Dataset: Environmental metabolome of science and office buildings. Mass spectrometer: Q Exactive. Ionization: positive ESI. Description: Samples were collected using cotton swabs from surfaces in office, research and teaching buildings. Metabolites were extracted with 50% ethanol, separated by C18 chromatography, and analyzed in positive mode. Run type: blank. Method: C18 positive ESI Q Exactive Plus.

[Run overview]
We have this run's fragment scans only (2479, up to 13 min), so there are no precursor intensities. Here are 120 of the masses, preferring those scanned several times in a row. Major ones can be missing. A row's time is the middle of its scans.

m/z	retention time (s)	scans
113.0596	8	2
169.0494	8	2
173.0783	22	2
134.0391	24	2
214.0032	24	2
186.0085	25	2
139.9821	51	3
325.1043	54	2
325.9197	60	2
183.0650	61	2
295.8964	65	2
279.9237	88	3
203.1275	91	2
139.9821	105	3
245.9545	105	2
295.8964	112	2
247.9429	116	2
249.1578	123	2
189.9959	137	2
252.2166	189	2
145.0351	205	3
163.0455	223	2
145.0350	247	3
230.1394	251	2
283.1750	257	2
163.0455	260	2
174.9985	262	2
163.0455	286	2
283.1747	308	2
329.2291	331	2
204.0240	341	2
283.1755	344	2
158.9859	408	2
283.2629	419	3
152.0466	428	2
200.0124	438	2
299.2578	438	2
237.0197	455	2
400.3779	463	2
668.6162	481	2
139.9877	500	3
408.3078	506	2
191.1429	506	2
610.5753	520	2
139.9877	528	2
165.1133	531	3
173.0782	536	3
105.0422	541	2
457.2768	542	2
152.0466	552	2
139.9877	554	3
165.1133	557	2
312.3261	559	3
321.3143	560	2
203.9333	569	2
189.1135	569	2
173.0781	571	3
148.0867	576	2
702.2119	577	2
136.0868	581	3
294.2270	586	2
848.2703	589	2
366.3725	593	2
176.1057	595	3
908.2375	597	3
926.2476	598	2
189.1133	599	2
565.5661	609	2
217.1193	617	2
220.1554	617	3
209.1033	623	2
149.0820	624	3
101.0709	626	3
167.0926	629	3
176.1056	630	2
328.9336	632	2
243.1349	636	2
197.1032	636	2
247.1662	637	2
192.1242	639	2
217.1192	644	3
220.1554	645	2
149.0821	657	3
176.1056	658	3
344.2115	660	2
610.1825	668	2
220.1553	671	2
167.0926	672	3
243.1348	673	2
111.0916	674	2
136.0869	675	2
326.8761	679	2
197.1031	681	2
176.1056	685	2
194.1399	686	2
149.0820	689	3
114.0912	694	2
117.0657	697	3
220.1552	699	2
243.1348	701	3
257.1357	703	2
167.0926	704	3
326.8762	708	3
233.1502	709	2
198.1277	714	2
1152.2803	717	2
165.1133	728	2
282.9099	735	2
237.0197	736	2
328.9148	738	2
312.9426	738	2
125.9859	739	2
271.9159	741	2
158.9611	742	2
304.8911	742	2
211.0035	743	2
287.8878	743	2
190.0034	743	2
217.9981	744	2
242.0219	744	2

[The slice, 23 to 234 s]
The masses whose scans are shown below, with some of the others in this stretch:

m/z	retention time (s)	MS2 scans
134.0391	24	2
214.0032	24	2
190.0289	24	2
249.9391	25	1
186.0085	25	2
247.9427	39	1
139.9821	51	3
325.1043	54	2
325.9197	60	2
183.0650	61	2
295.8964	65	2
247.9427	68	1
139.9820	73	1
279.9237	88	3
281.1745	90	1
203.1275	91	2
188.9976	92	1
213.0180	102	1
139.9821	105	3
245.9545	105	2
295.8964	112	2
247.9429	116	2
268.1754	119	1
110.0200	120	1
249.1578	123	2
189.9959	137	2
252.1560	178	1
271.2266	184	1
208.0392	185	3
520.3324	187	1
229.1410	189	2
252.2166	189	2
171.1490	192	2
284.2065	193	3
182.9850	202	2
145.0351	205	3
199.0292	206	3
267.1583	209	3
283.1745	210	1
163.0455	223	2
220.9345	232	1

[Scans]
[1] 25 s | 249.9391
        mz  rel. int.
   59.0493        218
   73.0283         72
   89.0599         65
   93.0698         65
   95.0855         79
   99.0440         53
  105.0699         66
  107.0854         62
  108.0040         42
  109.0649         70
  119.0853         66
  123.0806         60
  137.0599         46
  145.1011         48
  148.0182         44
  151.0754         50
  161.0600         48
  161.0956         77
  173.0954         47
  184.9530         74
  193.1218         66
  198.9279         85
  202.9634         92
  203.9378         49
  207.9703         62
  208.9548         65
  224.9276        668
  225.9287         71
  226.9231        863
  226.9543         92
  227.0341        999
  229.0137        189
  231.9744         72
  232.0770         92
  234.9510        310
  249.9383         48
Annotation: Unknown.

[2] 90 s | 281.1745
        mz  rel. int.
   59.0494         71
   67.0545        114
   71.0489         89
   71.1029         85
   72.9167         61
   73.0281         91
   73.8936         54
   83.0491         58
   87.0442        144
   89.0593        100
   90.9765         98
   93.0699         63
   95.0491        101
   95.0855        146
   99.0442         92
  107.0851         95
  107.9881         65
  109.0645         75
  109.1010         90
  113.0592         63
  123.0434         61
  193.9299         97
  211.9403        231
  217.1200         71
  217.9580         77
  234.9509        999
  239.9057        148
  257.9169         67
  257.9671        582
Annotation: Best ion formula, uncertain: C16H25O4+. Much of the strong signal is not assigned to this ion.

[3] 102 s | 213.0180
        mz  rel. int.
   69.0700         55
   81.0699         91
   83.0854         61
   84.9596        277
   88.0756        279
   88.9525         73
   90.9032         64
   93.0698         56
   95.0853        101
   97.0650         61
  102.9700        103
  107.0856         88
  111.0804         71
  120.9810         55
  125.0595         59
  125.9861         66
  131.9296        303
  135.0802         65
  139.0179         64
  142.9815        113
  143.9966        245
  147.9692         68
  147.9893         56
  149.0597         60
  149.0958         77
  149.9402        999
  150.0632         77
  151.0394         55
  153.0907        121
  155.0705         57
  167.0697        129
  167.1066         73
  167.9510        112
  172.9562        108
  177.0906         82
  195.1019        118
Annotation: Not annotated.

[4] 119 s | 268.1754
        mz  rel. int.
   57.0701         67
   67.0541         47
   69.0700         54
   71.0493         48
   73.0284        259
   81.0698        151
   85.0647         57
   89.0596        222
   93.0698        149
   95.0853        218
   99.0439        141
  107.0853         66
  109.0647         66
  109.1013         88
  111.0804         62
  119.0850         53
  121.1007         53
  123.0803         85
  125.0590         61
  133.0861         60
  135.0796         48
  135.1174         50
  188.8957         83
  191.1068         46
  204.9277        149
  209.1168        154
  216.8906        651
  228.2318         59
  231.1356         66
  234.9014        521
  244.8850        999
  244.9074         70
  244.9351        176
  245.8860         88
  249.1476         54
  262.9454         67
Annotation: Best ion formula, uncertain: C11H26NO6+. Much of the strong signal is not assigned to this ion.

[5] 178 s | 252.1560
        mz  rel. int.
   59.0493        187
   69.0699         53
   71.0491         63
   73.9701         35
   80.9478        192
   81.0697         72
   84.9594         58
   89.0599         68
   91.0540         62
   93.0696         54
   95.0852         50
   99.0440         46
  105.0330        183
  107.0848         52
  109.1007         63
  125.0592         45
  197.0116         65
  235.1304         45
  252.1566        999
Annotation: Mass differences fit NH3 to 235.1304. Fragments with one fitting formula: 109.1007 C8H13+, 99.0440 C5H7O2+, 95.0852 C7H11+, 89.0599 C4H9O2+, 81.0697 C6H9+, 71.0491 C4H7O+, 69.0699 C5H9+, 59.0493 C3H7O+.

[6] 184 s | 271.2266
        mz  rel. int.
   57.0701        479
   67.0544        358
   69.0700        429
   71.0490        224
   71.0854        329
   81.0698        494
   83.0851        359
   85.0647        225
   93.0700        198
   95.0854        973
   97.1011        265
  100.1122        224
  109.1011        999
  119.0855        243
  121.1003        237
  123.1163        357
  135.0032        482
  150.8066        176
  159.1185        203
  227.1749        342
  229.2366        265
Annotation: Ion formula C16H31O3+; adduct and structure open. Confidence 0.97.
Assigned peaks:
  57.0701 = C4H9+
  67.0544 = C5H7+
  69.0700 = C5H9+
  71.0490 = C4H7O+
  71.0854 = C5H11+
  81.0698 = C6H9+
  83.0851 = C6H11+
  85.0647 = C5H9O+
  93.0700 = C7H9+
  95.0854 = C7H11+
  97.1011 = C7H13+
  109.1011 = C8H13+
  119.0855 = C9H11+
  121.1003 = C9H13+
  123.1163 = C9H15+

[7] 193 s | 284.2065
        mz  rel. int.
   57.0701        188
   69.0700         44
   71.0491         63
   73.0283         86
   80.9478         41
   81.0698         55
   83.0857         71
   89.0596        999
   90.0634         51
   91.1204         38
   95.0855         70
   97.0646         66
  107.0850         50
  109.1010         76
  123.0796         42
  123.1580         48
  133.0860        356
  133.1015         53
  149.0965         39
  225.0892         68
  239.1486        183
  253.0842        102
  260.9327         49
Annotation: Ion C12H30NO6+, likely [M+NH4]+ of C12H26O6; structure open. Confidence 0.72.
Assigned peaks:
  57.0701 = C4H9+
  69.0700 = C5H9+
  71.0491 = C4H7O+
  73.0283 = C3H5O2+
  81.0698 = C6H9+
  83.0857 = C6H11+
  89.0596 = C4H9O2+
  95.0855 = C7H11+
  97.0646 = C6H9O+
  107.0850 = C8H11+
  109.1010 = C8H13+
  123.0796 = C8H11O+
  133.0860 = C6H13O3+
  133.1015 = C10H13+
  239.1486 = C10H23O6+

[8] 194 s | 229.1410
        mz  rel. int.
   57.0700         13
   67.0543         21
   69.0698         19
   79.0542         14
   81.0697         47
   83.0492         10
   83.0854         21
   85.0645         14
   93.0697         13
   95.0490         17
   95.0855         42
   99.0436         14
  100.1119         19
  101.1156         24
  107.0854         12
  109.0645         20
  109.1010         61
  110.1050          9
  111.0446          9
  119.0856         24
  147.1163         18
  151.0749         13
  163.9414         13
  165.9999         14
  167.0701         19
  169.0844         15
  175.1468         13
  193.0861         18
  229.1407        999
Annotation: Fragments with one fitting formula: 100.1119 C6H14N+, 99.0436 C5H7O2+, 57.0700 C4H9+.

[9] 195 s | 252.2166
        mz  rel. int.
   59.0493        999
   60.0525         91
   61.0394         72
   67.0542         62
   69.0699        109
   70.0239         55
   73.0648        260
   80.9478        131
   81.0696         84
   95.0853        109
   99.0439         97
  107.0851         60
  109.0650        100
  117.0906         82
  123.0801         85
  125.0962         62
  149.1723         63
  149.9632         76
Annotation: Ion C12H30NO4+, likely [M+NH4]+ of C12H26O4; structure open. This scan alone may not settle the call. Confidence 0.86.
Assigned peaks:
  59.0493 = C3H7O+
  67.0542 = C5H7+
  69.0699 = C5H9+
  73.0648 = C4H9O+
  81.0696 = C6H9+
  95.0853 = C7H11+
  99.0439 = C5H7O2+
  107.0851 = C8H11+
  109.0650 = C7H9O+
  117.0906 = C6H13O2+
  123.0801 = C8H11O+
  125.0962 = C8H13O+

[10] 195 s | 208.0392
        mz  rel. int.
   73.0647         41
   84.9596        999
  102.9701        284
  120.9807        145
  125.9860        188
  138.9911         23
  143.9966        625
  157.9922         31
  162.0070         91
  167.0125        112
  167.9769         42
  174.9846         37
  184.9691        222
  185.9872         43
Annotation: Likely calcium adduct ion: CaC7H10N3O2+. Confidence 0.66.

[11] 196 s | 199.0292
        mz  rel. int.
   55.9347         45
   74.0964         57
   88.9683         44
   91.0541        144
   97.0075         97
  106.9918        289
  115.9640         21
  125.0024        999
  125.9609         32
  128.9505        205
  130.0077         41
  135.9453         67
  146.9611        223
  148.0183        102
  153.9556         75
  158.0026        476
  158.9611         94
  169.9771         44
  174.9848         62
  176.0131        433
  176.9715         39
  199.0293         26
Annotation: Not annotated.

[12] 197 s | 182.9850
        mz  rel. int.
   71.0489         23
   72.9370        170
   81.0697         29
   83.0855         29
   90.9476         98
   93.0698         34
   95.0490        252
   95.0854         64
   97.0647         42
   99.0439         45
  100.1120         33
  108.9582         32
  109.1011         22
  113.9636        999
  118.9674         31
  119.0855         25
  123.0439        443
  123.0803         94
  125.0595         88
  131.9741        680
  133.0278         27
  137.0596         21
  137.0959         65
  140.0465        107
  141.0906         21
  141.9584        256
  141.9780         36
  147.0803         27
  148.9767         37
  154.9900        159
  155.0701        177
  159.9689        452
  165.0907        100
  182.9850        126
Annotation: Likely iron adduct ion: FeC5H7N2O2+. Confidence 0.88.

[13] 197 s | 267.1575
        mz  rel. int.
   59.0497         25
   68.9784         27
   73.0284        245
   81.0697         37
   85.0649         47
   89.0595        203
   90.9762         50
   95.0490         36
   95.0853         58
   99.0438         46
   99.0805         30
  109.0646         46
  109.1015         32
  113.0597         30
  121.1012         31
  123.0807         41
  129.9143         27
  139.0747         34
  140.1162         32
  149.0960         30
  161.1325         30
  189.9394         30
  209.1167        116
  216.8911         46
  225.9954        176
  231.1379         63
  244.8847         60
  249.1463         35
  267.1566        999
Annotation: Best ion formula, uncertain: C13H24NaO4+. Possibly formed in the source. Confidence 0.71.
Assigned peaks:
  59.0497 = C3H7O+
  73.0284 = C3H5O2+
  81.0697 = C6H9+
  85.0649 = C5H9O+
  89.0595 = C4H9O2+
  95.0490 = C6H7O+
  95.0853 = C7H11+
  99.0438 = C5H7O2+
  99.0805 = C6H11O+
  109.0646 = C7H9O+
  109.1015 = C8H13+
  113.0597 = C6H9O2+
  121.1012 = C9H13+
  123.0807 = C8H11O+
  139.0747 = C8H11O2+
  149.0960 = C10H13O+
  161.1325 = C12H17+
  249.1463 = C13H22NaO3+
  267.1566 = C13H24NaO4+ (precursor)

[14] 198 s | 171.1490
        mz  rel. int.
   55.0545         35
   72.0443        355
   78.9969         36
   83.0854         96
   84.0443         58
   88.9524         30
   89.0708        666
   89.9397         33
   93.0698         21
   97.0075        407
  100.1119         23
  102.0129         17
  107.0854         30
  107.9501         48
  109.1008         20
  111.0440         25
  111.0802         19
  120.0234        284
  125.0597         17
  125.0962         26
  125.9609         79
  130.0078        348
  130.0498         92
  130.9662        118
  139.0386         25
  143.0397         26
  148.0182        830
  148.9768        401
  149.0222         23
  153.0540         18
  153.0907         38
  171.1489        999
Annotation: Best ion formula, uncertain: C9H19N2O+. This scan alone may not settle the call. Much of the strong signal is not assigned to this ion.

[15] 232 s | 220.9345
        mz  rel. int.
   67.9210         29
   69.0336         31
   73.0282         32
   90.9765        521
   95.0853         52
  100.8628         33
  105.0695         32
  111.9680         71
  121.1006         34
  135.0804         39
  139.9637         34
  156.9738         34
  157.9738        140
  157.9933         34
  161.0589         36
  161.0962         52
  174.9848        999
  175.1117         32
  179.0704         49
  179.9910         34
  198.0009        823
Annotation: Reads as inorganic or metal-containing ion. Confidence 0.80.

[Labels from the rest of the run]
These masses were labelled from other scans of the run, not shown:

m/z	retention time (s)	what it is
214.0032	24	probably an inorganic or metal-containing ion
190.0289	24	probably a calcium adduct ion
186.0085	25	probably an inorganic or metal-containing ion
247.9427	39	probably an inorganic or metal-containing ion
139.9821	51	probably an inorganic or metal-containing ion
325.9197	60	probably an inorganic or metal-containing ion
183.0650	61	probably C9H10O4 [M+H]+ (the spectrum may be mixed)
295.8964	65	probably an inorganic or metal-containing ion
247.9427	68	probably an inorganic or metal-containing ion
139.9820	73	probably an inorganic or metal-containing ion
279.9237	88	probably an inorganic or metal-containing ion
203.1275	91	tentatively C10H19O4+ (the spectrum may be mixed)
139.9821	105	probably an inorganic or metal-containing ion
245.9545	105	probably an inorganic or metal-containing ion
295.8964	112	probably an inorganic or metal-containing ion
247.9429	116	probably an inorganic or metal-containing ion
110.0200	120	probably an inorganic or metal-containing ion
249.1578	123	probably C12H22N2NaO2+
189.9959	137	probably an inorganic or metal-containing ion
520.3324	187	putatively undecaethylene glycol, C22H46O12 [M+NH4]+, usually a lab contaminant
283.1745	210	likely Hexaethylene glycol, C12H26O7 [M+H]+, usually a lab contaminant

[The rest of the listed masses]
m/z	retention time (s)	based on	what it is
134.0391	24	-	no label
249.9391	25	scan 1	no label
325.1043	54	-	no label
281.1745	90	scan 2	tentatively C16H25O4+ (the spectrum may be mixed)
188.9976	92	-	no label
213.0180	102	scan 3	no label
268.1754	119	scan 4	tentatively C11H26NO6+ (the spectrum may be mixed)
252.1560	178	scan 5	no label
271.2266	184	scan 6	C16H31O3+
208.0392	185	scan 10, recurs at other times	probably a calcium adduct ion (perhaps background, or a peak's tail)
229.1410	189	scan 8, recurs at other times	no label (perhaps background, or a peak's tail)
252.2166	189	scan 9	probably C12H26O4 [M+NH4]+
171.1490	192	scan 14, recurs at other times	tentatively C9H19N2O+ (the spectrum may be mixed) (perhaps background, or a peak's tail)
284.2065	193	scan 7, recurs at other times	probably C12H26O6 [M+NH4]+ (perhaps background, or a peak's tail)
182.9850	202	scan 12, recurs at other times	probably an iron adduct ion (perhaps background, or a peak's tail)
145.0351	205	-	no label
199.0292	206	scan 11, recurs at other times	no label (perhaps background, or a peak's tail)
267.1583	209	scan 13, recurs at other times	tentatively C13H24NaO4+ (perhaps background, or a peak's tail)
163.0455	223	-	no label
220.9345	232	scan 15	probably an inorganic or metal-containing ion